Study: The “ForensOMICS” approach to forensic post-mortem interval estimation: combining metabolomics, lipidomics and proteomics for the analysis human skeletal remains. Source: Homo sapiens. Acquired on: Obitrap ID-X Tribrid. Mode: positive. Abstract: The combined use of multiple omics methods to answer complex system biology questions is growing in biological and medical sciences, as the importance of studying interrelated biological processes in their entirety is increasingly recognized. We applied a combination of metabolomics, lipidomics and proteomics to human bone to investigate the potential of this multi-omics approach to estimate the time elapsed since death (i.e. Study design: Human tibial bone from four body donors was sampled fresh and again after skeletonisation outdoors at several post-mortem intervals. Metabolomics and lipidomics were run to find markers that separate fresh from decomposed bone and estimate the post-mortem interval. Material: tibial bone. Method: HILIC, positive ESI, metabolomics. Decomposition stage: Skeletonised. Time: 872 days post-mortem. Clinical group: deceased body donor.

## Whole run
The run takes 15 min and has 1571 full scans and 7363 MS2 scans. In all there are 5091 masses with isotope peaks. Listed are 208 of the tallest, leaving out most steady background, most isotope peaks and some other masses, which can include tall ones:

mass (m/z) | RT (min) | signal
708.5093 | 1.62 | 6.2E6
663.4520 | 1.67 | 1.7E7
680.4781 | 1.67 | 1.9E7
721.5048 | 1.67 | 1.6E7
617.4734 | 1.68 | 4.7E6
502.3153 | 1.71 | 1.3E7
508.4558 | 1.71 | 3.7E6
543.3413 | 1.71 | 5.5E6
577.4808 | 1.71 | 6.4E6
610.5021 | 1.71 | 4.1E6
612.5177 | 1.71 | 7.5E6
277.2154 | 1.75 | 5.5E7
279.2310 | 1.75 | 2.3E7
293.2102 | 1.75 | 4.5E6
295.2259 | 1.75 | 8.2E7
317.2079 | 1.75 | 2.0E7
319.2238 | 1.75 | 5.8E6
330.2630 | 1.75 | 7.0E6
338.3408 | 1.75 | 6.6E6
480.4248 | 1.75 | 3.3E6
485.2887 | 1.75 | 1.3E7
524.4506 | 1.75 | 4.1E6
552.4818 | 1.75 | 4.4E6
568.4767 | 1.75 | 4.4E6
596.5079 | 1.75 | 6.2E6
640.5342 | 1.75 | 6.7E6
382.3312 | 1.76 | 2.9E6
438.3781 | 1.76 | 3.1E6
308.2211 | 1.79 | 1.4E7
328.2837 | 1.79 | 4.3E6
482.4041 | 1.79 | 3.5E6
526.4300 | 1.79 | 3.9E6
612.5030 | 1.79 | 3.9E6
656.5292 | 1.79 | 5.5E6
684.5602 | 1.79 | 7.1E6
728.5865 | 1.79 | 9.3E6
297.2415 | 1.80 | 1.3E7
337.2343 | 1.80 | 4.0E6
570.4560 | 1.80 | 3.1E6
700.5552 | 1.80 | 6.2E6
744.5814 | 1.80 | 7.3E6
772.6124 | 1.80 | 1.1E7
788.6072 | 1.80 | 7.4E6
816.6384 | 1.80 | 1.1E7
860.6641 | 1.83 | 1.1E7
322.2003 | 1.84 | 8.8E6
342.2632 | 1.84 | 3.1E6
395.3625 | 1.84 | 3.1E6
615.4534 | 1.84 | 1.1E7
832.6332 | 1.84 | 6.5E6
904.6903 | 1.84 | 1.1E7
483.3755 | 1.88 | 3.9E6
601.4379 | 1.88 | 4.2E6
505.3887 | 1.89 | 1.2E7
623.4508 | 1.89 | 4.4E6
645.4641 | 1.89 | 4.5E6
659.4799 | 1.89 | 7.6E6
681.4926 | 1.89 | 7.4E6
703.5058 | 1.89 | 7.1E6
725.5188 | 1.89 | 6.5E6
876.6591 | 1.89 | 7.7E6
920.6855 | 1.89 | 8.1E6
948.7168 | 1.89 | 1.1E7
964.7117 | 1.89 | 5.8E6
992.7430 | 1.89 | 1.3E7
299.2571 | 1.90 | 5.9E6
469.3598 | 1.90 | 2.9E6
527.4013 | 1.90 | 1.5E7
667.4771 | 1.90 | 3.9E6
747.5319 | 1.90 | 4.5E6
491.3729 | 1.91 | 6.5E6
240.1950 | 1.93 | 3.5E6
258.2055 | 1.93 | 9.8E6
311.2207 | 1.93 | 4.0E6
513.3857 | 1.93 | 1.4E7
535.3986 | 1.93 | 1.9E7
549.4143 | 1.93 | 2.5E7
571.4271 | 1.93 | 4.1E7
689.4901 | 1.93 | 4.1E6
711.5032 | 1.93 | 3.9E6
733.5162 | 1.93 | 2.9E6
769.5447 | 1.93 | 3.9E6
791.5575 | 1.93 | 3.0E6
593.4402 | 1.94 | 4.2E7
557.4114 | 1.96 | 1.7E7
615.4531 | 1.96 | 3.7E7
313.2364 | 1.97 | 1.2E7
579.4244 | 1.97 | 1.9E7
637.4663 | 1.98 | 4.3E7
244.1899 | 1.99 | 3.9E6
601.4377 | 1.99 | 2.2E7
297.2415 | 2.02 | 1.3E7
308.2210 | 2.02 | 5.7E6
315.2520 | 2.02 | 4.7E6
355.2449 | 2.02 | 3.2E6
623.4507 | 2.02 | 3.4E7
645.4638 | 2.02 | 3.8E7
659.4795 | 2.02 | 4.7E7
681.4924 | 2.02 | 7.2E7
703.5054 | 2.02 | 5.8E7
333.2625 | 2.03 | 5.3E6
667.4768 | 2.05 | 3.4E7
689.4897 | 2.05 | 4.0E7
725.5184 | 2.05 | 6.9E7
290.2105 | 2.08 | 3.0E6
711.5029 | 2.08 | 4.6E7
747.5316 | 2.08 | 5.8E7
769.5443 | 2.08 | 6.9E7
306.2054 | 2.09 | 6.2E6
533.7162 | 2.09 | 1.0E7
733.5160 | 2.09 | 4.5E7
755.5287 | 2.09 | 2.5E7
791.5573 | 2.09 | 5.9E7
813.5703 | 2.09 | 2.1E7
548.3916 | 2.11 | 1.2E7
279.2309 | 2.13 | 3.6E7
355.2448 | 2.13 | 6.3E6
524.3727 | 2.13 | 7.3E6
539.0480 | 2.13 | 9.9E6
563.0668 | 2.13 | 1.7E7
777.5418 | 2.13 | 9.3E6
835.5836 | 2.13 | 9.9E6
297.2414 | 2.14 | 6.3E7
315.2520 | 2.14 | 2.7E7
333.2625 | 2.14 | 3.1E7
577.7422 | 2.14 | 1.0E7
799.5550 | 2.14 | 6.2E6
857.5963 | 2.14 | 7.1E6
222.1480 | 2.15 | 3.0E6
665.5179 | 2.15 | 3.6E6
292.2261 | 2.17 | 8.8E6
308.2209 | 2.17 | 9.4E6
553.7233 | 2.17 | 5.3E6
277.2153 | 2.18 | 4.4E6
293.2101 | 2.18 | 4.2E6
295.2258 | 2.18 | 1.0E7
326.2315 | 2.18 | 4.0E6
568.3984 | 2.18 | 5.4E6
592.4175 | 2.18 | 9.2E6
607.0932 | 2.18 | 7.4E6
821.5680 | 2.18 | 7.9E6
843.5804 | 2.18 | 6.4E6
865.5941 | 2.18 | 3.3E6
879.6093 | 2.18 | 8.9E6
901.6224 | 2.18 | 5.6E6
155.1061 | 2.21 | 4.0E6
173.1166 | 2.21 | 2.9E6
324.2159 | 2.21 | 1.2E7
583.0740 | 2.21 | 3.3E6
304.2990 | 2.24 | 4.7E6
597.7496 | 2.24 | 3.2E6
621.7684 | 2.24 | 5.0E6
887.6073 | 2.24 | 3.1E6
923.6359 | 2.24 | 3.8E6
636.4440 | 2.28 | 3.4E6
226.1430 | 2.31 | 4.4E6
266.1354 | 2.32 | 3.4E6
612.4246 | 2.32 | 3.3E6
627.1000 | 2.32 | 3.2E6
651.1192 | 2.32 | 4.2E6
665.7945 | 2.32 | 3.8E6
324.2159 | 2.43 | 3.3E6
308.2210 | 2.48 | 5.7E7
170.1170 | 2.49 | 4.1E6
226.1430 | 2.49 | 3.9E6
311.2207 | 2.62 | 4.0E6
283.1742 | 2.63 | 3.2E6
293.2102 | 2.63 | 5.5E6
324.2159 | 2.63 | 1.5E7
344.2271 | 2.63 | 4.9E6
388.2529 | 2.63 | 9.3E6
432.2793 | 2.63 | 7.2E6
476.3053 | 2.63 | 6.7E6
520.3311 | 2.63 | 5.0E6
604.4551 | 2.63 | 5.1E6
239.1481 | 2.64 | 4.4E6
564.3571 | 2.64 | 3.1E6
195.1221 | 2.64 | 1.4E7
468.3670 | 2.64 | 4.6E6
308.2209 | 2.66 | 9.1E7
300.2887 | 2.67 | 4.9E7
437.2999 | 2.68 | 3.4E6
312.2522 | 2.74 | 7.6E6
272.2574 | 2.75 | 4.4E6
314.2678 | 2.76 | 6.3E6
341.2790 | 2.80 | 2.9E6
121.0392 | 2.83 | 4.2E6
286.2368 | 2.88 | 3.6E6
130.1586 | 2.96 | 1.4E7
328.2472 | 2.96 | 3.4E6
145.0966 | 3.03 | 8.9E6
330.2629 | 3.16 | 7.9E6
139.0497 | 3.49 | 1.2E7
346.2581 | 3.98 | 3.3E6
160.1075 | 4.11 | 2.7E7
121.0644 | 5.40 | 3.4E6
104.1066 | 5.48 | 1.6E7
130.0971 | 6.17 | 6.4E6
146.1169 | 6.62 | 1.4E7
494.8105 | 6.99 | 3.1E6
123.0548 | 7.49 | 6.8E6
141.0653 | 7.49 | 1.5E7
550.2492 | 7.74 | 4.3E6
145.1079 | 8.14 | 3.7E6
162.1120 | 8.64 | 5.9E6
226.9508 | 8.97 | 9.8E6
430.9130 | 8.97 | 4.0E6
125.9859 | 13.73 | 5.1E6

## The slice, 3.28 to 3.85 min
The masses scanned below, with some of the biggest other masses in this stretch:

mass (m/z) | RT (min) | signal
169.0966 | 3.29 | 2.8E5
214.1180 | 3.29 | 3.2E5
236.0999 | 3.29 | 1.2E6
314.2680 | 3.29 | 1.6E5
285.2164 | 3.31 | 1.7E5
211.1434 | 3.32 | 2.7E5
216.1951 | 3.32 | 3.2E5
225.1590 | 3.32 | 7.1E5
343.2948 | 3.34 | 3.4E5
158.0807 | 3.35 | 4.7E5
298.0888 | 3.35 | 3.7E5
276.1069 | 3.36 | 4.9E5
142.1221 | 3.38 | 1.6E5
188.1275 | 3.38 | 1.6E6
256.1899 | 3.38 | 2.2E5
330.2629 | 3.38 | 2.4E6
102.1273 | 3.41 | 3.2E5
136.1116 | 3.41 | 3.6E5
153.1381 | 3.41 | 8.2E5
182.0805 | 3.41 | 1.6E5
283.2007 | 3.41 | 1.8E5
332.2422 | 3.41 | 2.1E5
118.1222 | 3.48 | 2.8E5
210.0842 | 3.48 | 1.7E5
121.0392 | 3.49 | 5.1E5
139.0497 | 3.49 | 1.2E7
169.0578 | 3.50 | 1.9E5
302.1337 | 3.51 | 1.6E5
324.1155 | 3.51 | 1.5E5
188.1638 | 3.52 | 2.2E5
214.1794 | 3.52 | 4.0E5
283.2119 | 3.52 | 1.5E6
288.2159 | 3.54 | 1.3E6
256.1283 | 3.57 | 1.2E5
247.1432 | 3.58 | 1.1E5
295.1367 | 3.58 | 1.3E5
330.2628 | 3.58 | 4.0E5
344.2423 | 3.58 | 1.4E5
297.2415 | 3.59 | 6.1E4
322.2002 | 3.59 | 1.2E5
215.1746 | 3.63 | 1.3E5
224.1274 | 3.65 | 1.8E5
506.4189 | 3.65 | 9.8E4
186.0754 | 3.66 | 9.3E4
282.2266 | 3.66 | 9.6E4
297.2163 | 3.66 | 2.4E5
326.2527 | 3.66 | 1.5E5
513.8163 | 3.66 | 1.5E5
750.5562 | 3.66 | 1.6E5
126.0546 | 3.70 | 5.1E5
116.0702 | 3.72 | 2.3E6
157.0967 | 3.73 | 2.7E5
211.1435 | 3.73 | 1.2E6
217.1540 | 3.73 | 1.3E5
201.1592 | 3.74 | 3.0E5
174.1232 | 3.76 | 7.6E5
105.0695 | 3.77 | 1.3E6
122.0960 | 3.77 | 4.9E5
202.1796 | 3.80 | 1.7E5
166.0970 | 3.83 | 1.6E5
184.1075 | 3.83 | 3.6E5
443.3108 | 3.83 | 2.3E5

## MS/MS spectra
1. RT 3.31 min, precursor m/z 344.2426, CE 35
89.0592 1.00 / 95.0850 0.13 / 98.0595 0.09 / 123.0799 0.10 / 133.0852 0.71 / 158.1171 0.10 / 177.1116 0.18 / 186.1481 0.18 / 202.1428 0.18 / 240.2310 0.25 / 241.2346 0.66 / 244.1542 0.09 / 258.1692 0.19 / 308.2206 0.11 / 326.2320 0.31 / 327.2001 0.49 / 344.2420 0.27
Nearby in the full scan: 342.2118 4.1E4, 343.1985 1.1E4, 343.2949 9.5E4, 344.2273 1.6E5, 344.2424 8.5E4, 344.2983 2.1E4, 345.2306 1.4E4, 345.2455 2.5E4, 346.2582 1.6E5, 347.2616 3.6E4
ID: Ion formula C18H34NO5+; adduct and structure open. This scan alone may not settle the call. (p = 0.93) The spectrum may be mixed.
Peak assignments:
344.2420 C18H34NO5+ precursor
326.2320 C18H32NO4+
308.2206 C18H30NO3+
258.1692 C13H24NO4+
240.2310 C15H30NO+
202.1428 C10H20NO3+
186.1481 C10H20NO2+
158.1171 C8H16NO2+
123.0799 C8H11O+
98.0595 C5H8NO+
95.0850 C7H11+

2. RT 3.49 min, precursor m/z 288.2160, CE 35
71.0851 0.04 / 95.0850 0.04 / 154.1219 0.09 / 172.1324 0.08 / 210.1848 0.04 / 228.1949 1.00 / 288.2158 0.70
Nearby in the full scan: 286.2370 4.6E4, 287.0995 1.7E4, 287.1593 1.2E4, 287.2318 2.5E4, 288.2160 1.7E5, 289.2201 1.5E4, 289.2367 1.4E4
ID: Ion formula C15H30NO4+; adduct and structure open. (p = 1.00).
Peak assignments:
288.2158 C15H30NO4+ precursor
228.1949 C13H26NO2+
210.1848 C13H24NO+
172.1324 C9H18NO2+
154.1219 C9H16NO+
95.0850 C7H11+
71.0851 C5H11+

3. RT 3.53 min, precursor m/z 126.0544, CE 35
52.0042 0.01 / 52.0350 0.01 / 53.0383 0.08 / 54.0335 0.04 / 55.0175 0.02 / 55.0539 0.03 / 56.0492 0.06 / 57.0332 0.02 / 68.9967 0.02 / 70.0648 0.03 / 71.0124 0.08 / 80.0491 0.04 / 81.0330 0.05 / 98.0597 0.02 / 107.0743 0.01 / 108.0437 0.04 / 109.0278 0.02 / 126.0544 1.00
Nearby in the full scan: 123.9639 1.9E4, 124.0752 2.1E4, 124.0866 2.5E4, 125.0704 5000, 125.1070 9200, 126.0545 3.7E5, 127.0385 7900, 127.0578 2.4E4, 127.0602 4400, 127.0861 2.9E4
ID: Ion formula C6H8NO2+; adduct and structure open. (p = 1.00).
Peak assignments:
126.0544 C6H8NO2+ precursor
109.0278 C6H5O2+
108.0437 C6H6NO+
98.0597 C5H8NO+
81.0330 C5H5O+
80.0491 C5H6N+
71.0124 C3H3O2+
70.0648 C4H8N+
68.9967 C3HO2+
57.0332 C3H5O+
56.0492 C3H6N+
55.0539 C4H7+
55.0175 C3H3O+
54.0335 C3H4N+
53.0383 C4H5+

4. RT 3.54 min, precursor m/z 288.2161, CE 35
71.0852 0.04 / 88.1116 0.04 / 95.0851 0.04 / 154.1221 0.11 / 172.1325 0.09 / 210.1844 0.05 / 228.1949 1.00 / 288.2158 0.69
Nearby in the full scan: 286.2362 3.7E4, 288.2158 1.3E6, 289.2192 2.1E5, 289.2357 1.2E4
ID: Ion formula C15H30NO4+; adduct and structure open. (p = 1.00).
Peak assignments:
288.2158 C15H30NO4+ precursor
228.1949 C13H26NO2+
210.1844 C13H24NO+
172.1325 C9H18NO2+
154.1221 C9H16NO+

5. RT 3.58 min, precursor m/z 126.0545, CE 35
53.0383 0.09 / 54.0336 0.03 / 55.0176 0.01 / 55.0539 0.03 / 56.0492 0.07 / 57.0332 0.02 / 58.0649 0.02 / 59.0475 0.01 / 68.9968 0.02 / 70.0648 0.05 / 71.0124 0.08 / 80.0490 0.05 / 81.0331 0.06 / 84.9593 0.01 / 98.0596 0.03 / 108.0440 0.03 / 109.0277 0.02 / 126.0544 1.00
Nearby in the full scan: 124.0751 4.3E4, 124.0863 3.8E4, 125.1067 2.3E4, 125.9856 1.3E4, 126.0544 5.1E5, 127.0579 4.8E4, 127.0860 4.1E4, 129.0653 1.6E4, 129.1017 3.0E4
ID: Ion formula C6H8NO2+; adduct and structure open. (p = 1.00).
Peak assignments:
126.0544 C6H8NO2+ precursor
109.0277 C6H5O2+
108.0440 C6H6NO+
98.0596 C5H8NO+
81.0331 C5H5O+
80.0490 C5H6N+
71.0124 C3H3O2+
70.0648 C4H8N+
68.9968 C3HO2+
57.0332 C3H5O+
56.0492 C3H6N+
55.0539 C4H7+
55.0176 C3H3O+
54.0336 C3H4N+
53.0383 C4H5+

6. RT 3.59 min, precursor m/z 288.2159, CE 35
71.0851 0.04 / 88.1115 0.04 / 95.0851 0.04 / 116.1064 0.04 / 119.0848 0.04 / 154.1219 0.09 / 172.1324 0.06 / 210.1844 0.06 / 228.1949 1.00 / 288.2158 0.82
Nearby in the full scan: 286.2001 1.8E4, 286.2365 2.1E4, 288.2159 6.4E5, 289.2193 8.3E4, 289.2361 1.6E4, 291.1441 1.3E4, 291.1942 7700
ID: Ion formula C15H30NO4+; adduct and structure open. (p = 1.00). Class: Fatty Acyls.
Peak assignments:
288.2158 C15H30NO4+ precursor
228.1949 C13H26NO2+
210.1844 C13H24NO+
172.1324 C9H18NO2+
154.1219 C9H16NO+
116.1064 C6H14NO+

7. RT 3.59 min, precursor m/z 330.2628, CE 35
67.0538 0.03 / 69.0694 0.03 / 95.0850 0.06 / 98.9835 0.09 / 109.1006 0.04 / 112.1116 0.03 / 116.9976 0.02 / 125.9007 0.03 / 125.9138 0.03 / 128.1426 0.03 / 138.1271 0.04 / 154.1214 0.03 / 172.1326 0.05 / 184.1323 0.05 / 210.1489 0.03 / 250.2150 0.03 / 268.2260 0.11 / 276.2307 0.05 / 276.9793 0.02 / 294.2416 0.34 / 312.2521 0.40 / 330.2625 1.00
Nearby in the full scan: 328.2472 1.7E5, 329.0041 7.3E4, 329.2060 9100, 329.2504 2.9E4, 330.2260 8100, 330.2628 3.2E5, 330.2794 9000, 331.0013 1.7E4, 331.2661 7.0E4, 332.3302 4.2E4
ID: Ion C18H36NO4+, likely [M+H]+ of C18H35NO4; structure open. (p = 0.73).
Peak assignments:
330.2625 C18H36NO4+ precursor
312.2521 C18H34NO3+
294.2416 C18H32NO2+
276.2307 C18H30NO+
268.2260 C16H30NO2+
250.2150 C16H28NO+
184.1323 C10H18NO2+
172.1326 C9H18NO2+
154.1214 C9H16NO+
138.1271 C9H16N+
128.1426 C8H18N+
112.1116 C7H14N+
109.1006 C8H13+
95.0850 C7H11+
69.0694 C5H9+
67.0538 C5H7+

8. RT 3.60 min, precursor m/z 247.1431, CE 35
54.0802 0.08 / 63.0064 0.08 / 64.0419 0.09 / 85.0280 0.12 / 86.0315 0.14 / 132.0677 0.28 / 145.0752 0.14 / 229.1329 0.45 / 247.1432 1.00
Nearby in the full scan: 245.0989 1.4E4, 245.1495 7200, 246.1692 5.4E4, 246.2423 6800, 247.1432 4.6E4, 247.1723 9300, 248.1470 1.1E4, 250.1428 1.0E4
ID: Tentative composition C14H19N2O2+. (p = 0.74).
Peak assignments:
247.1432 C14H19N2O2+ precursor
229.1329 C14H17N2O+
145.0752 C9H9N2+
132.0677 C8H8N2+•
85.0280 C4H5O2+

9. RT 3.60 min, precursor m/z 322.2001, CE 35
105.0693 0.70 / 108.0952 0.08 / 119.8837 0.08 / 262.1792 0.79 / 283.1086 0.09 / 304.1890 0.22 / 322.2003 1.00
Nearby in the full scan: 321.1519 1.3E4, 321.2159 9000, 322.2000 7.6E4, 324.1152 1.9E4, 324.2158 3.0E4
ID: Ion C18H28NO4+, likely [M+H]+ of C18H27NO4; structure open. (p = 0.85).
Peak assignments:
322.2003 C18H28NO4+ precursor
304.1890 C18H26NO3+
262.1792 C16H24NO2+
105.0693 C8H9+

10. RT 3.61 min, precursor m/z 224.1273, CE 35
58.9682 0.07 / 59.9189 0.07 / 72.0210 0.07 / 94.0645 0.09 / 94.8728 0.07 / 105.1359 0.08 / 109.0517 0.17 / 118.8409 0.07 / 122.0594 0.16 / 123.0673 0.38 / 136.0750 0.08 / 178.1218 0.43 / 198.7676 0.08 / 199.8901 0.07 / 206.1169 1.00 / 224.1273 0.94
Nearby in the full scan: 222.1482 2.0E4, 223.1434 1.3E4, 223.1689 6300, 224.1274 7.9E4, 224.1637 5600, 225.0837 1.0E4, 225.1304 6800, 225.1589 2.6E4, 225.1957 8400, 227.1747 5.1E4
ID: Ion formula C12H18NO3+; adduct and structure open. (p = 1.00).
Peak assignments:
224.1273 C12H18NO3+ precursor
206.1169 C12H16NO2+
178.1218 C11H16NO+
136.0750 C8H10NO+
123.0673 C7H9NO+•
122.0594 C7H8NO+
109.0517 C6H7NO+•
94.0645 C6H8N+

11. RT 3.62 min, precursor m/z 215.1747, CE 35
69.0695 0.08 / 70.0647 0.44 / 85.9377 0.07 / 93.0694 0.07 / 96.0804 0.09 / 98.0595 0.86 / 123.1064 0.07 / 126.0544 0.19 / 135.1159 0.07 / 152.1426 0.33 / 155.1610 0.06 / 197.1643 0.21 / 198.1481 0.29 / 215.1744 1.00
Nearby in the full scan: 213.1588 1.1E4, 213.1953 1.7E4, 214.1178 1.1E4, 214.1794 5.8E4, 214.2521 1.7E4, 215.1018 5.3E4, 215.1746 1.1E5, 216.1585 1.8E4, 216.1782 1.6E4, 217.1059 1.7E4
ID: Ion C11H23N2O2+, likely [M+H]+ of C11H22N2O2; structure open. (p = 0.86).
Peak assignments:
215.1744 C11H23N2O2+ precursor
198.1481 C11H20NO2+
197.1643 C11H21N2O+
152.1426 C10H18N+
135.1159 C10H15+
98.0595 C5H8NO+
96.0804 C6H10N+
93.0694 C7H9+
70.0647 C4H8N+
69.0695 C5H9+

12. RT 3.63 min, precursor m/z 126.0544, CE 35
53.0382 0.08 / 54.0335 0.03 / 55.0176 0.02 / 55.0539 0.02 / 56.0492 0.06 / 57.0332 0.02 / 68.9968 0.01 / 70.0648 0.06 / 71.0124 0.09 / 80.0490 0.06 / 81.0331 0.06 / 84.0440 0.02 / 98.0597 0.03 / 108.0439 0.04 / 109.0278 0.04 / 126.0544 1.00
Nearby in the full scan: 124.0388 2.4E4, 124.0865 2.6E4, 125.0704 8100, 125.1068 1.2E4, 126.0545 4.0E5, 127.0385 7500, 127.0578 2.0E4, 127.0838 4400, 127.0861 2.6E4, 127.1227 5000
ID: Ion formula C6H8NO2+; adduct and structure open. (p = 1.00).
Peak assignments:
126.0544 C6H8NO2+ precursor
109.0278 C6H5O2+
108.0439 C6H6NO+
98.0597 C5H8NO+
84.0440 C4H6NO+
81.0331 C5H5O+
80.0490 C5H6N+
71.0124 C3H3O2+
70.0648 C4H8N+
68.9968 C3HO2+
57.0332 C3H5O+
56.0492 C3H6N+
55.0539 C4H7+
55.0176 C3H3O+
54.0335 C3H4N+
53.0382 C4H5+

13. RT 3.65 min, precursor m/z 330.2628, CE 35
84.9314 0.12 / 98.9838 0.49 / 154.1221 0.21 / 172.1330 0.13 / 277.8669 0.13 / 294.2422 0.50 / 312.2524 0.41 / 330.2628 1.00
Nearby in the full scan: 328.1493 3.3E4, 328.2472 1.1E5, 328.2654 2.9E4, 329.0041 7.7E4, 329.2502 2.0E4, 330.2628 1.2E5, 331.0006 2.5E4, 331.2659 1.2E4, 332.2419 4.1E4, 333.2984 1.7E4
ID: Ion formula C18H36NO4+; adduct and structure open. (p = 1.00).
Peak assignments:
330.2628 C18H36NO4+ precursor
312.2524 C18H34NO3+
294.2422 C18H32NO2+
172.1330 C9H18NO2+
154.1221 C9H16NO+

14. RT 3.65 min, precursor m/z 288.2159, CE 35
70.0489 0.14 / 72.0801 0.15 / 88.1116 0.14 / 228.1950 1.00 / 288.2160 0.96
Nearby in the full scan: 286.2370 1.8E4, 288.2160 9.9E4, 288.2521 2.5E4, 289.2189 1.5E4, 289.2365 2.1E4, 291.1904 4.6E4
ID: Ion formula C15H30NO4+; adduct and structure open. (p = 0.92).
Peak assignments:
288.2160 C15H30NO4+ precursor
228.1950 C13H26NO2+
88.1116 C5H14N+
72.0801 C4H10N+

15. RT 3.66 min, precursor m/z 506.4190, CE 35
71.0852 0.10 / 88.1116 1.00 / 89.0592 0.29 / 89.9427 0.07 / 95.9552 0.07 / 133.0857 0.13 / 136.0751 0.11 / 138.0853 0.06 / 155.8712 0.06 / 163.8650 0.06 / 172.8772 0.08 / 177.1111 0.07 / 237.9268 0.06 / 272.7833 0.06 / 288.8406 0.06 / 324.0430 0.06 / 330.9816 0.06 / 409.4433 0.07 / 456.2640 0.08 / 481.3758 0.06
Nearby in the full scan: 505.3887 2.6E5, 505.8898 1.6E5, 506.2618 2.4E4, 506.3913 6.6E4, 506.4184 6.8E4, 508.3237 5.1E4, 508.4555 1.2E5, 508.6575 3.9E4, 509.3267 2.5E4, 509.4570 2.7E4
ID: Tentative composition C31H56NO4+. (p = 0.67) The spectrum may be mixed.
Peak assignments:
136.0751 C8H10NO+
88.1116 C5H14N+
71.0852 C5H11+

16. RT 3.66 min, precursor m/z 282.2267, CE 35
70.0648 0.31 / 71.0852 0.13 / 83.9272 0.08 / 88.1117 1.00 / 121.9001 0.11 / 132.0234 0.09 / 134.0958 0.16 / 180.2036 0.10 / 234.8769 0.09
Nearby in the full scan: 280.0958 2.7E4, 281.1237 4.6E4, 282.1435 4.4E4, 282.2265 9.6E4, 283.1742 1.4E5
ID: Not annotated.

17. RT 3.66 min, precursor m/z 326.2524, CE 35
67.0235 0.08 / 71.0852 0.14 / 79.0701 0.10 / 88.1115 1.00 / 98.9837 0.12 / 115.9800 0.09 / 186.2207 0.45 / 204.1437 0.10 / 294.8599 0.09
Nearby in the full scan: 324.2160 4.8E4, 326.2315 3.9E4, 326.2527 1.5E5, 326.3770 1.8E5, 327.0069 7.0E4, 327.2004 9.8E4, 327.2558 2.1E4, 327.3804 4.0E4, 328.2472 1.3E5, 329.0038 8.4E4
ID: Tentative composition C15H36NO6+. Another ion of the same compound would help confirm this. (p = 0.80) The spectrum may be mixed.
Peak assignments:
186.2207 C12H28N+
71.0852 C5H11+

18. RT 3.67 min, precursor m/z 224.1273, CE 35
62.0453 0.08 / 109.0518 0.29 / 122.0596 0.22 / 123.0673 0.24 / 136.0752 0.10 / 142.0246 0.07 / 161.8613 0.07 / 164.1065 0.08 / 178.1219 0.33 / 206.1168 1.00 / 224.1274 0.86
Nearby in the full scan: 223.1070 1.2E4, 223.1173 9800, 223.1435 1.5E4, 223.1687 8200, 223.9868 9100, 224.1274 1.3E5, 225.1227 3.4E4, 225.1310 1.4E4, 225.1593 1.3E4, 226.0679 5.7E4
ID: Ion formula C12H18NO3+; adduct and structure open. (p = 1.00).
Peak assignments:
224.1274 C12H18NO3+ precursor
206.1168 C12H16NO2+
178.1219 C11H16NO+
164.1065 C10H14NO+
136.0752 C8H10NO+
123.0673 C7H9NO+•
122.0596 C7H8NO+
109.0518 C6H7NO+•

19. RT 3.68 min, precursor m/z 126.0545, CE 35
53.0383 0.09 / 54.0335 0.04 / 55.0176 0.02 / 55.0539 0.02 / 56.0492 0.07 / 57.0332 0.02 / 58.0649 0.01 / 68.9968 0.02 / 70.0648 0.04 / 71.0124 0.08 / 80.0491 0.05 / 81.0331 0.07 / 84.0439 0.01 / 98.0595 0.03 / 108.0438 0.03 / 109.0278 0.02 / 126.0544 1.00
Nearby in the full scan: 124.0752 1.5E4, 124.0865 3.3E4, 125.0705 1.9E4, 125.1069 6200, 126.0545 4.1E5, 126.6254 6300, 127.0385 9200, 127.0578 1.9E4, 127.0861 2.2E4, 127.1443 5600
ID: Ion formula C6H8NO2+; adduct and structure open. (p = 1.00).
Peak assignments:
126.0544 C6H8NO2+ precursor
109.0278 C6H5O2+
108.0438 C6H6NO+
98.0595 C5H8NO+
84.0439 C4H6NO+
81.0331 C5H5O+
80.0491 C5H6N+
71.0124 C3H3O2+
70.0648 C4H8N+
68.9968 C3HO2+
57.0332 C3H5O+
56.0492 C3H6N+
55.0539 C4H7+
55.0176 C3H3O+
54.0335 C3H4N+
53.0383 C4H5+

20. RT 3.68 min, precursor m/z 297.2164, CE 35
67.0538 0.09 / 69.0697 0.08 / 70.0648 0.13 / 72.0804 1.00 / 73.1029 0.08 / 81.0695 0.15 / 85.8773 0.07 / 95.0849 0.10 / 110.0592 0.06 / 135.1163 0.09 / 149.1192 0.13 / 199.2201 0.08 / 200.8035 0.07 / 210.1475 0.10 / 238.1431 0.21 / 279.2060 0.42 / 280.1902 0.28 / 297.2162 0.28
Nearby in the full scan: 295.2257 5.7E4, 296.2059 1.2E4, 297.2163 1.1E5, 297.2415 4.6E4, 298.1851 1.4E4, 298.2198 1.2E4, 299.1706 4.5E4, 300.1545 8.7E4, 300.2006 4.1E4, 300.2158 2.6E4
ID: Ion formula C16H29N2O3+; adduct and structure open. (p = 0.99).
Structure candidates, most likely first:
Moxisylyte, CC(=O)Oc1cc(C(C)C)c(OCCN(C)C)cc1C as [M+NH4]+ 0.05
C=C(CCCCCC(=O)O)C(=C)CC(=O)NCCCCN as [M+H]+ (in silico) 0.05
none of these 0.90
Peak assignments:
297.2162 C16H29N2O3+ precursor
280.1902 C16H26NO3+
279.2060 C16H27N2O2+
238.1431 C13H20NO3+
210.1475 C12H20NO2+
149.1192 C10H15N+•
135.1163 C10H15+
110.0592 C6H8NO+
95.0849 C7H11+
81.0695 C6H9+
72.0804 C4H10N+
70.0648 C4H8N+
69.0697 C5H9+
67.0538 C5H7+

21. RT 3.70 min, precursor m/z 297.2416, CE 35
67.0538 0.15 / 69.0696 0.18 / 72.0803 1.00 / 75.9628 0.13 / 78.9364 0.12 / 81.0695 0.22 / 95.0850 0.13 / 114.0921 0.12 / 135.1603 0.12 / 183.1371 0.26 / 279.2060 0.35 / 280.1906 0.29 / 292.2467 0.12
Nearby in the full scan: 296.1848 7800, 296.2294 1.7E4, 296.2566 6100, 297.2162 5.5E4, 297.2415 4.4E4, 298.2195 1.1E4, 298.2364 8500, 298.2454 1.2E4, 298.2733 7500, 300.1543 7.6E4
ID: Tentative composition C18H33O3+. This scan alone may not settle the call. Some main peaks are unassigned, so the spectrum may be mixed. The spectrum may be mixed.

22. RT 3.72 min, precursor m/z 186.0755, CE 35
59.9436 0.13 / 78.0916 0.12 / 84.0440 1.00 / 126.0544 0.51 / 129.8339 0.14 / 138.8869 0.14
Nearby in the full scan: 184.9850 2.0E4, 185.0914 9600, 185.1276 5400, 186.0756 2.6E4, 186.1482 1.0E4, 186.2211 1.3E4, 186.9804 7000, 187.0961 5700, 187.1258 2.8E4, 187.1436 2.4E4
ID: Ion formula C8H12NO4+; adduct and structure open. (p = 0.98).
Peak assignments:
126.0544 C6H8NO2+
84.0440 C4H6NO+

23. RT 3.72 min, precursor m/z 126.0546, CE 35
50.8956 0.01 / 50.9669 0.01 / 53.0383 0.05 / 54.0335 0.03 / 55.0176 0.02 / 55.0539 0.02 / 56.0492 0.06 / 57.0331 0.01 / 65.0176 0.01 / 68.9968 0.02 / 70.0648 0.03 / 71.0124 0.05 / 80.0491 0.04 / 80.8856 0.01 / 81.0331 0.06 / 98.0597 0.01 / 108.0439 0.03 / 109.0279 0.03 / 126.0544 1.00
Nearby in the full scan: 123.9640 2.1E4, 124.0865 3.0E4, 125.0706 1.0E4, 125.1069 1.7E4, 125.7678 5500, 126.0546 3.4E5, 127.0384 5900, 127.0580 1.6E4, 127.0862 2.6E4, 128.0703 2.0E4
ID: Ion formula C6H8NO2+; adduct and structure open. (p = 1.00).
Peak assignments:
126.0544 C6H8NO2+ precursor
109.0279 C6H5O2+
108.0439 C6H6NO+
98.0597 C5H8NO+
81.0331 C5H5O+
80.0491 C5H6N+
71.0124 C3H3O2+
70.0648 C4H8N+
68.9968 C3HO2+
57.0331 C3H5O+
56.0492 C3H6N+
55.0539 C4H7+
55.0176 C3H3O+
54.0335 C3H4N+
53.0383 C4H5+

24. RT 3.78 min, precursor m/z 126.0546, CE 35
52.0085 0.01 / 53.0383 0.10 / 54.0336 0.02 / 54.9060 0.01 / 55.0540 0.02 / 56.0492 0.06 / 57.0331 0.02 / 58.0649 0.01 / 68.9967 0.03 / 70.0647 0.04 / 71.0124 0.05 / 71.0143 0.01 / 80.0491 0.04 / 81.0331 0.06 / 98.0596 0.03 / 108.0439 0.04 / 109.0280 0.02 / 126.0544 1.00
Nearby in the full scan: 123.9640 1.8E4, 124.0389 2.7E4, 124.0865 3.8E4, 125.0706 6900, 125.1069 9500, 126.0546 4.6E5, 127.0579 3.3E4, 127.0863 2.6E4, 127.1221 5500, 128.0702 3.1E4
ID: Ion formula C6H8NO2+; adduct and structure open. (p = 1.00).
Peak assignments:
126.0544 C6H8NO2+ precursor
109.0280 C6H5O2+
108.0439 C6H6NO+
98.0596 C5H8NO+
81.0331 C5H5O+
80.0491 C5H6N+
71.0124 C3H3O2+
70.0647 C4H8N+
68.9967 C3HO2+
57.0331 C3H5O+
56.0492 C3H6N+
55.0540 C4H7+
54.0336 C3H4N+
53.0383 C4H5+

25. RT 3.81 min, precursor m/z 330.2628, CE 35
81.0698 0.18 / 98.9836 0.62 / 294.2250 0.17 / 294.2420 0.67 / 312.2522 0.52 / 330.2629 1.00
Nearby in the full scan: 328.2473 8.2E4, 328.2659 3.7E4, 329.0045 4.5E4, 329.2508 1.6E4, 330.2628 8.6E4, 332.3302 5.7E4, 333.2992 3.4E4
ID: Ion formula C18H36NO4+; adduct and structure open. (p = 1.00).
Structure candidates for C18H35NO4 [M+H]+, most likely first:
CC1NC(CCCCCCCCCC(O)CC(=O)O)CCC1O 0.25
CC(O)C1CCC(CCCCCCCCCC(O)CC(=O)O)N1 0.04
none of these 0.71
Peak assignments:
330.2629 C18H36NO4+ precursor
312.2522 C18H34NO3+
294.2420 C18H32NO2+
81.0698 C6H9+

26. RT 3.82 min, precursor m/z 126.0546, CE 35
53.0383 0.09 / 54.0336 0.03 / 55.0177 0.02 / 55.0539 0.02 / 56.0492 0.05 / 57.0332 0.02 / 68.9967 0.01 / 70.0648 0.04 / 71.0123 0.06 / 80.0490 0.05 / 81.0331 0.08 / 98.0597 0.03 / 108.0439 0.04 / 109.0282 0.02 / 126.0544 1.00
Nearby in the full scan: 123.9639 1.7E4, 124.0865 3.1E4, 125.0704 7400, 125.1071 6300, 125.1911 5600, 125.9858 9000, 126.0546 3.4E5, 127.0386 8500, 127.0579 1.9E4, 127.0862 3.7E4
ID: Ion C6H8NO2+, likely [M+H]+ of C6H7NO2; structure open. (p = 0.99).
Structure candidates for C6H7NO2 [M+H]+, most likely first:
2-methyl-4H-1,4-oxazepin-5-one, CC1=CNC(=O)C=CO1 0.06
Cc1occc(=O)c1N (in silico) 0.04
Cc1c(N)occc1=O (in silico) 0.03
none of these 0.87
Peak assignments:
126.0544 C6H8NO2+ precursor
109.0282 C6H5O2+
108.0439 C6H6NO+
98.0597 C5H8NO+
81.0331 C5H5O+
80.0490 C5H6N+
71.0123 C3H3O2+
70.0648 C4H8N+
68.9967 C3HO2+
57.0332 C3H5O+
56.0492 C3H6N+
55.0539 C4H7+
55.0177 C3H3O+
54.0336 C3H4N+
53.0383 C4H5+

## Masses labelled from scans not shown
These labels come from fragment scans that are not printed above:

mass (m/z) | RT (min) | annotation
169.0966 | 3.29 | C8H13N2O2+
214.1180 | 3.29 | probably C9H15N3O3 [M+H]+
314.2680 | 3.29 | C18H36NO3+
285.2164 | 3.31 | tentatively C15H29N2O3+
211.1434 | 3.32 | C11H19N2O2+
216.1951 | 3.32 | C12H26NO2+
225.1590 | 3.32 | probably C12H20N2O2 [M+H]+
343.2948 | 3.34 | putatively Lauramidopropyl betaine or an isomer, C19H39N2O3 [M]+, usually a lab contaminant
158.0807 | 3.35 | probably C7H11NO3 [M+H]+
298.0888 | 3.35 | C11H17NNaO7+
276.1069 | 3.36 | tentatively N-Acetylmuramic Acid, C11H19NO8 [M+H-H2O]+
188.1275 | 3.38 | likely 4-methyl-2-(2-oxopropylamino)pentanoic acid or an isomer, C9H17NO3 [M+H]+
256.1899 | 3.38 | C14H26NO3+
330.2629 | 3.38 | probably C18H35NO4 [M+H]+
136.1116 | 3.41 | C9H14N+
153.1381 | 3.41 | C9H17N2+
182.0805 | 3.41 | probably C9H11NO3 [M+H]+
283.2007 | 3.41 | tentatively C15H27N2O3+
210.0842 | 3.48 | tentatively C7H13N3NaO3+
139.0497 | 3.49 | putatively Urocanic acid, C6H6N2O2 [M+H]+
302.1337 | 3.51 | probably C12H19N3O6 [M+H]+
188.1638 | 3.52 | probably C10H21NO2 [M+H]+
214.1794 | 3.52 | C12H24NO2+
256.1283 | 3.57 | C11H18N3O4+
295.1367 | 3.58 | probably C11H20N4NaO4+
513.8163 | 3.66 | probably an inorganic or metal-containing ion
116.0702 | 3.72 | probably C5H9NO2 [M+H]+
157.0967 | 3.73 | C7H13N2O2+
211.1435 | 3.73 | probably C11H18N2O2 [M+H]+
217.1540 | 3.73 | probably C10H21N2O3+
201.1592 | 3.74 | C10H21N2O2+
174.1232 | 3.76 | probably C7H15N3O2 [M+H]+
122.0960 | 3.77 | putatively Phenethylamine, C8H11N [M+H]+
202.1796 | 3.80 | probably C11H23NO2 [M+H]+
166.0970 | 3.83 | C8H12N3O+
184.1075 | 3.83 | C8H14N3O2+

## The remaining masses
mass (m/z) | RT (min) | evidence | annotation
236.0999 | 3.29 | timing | probably [M+Na]+ of the molecule that gives 214.1180 (C9H15N3O3)
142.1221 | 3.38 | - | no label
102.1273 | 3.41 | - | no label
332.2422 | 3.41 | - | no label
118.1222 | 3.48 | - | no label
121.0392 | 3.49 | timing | probably [M+H-H2O]+ of the molecule that gives 139.0497 (putatively Urocanic acid)
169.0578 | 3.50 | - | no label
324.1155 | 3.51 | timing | probably [M+Na]+ of the molecule that gives 302.1337 (C12H19N3O6)
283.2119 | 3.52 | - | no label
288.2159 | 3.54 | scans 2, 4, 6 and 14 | C15H30NO4+
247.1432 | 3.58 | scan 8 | tentatively C14H19N2O2+
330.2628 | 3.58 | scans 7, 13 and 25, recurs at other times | probably C18H35NO4 [M+H]+ (perhaps background, or a peak's tail)
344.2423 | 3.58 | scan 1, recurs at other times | probably C18H34NO5+ (the spectrum may be mixed) (perhaps background, or a peak's tail)
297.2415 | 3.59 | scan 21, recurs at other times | tentatively C18H33O3+ (the spectrum may be mixed) (perhaps background, or a peak's tail)
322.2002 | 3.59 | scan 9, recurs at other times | probably C18H27NO4 [M+H]+ (perhaps background, or a peak's tail)
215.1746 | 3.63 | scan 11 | probably C11H22N2O2 [M+H]+
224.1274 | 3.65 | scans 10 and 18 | C12H18NO3+
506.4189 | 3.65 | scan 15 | tentatively C31H56NO4+ (the spectrum may be mixed)
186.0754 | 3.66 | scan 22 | C8H12NO4+
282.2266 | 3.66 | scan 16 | no label
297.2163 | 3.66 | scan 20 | C16H29N2O3+
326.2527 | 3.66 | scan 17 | tentatively C15H36NO6+ (the spectrum may be mixed)
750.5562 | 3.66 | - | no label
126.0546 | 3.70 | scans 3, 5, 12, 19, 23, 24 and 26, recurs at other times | probably C6H7NO2 [M+H]+ (perhaps background, or a peak's tail)
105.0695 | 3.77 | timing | probably [M+H-NH3]+ of the molecule that gives 122.0960 (putatively Phenethylamine)
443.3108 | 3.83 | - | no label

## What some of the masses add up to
- At 3.29 min, 2 masses probably come from one molecule, C9H15N3O3: 214.1180 [M+H]+ and 236.0999 [M+Na]+.
- At 3.49 min, 2 masses probably come from one molecule, putatively Urocanic acid (C6H6N2O2): 139.0497 [M+H]+ and 121.0392 [M+H-H2O]+.
- At 3.51 min, 2 masses probably come from one molecule, C12H19N3O6: 302.1337 [M+H]+ and 324.1155 [M+Na]+.
- At 3.77 min, 2 masses probably come from one molecule, putatively Phenethylamine (C8H11N): 122.0960 [M+H]+ and 105.0695 [M+H-NH3]+.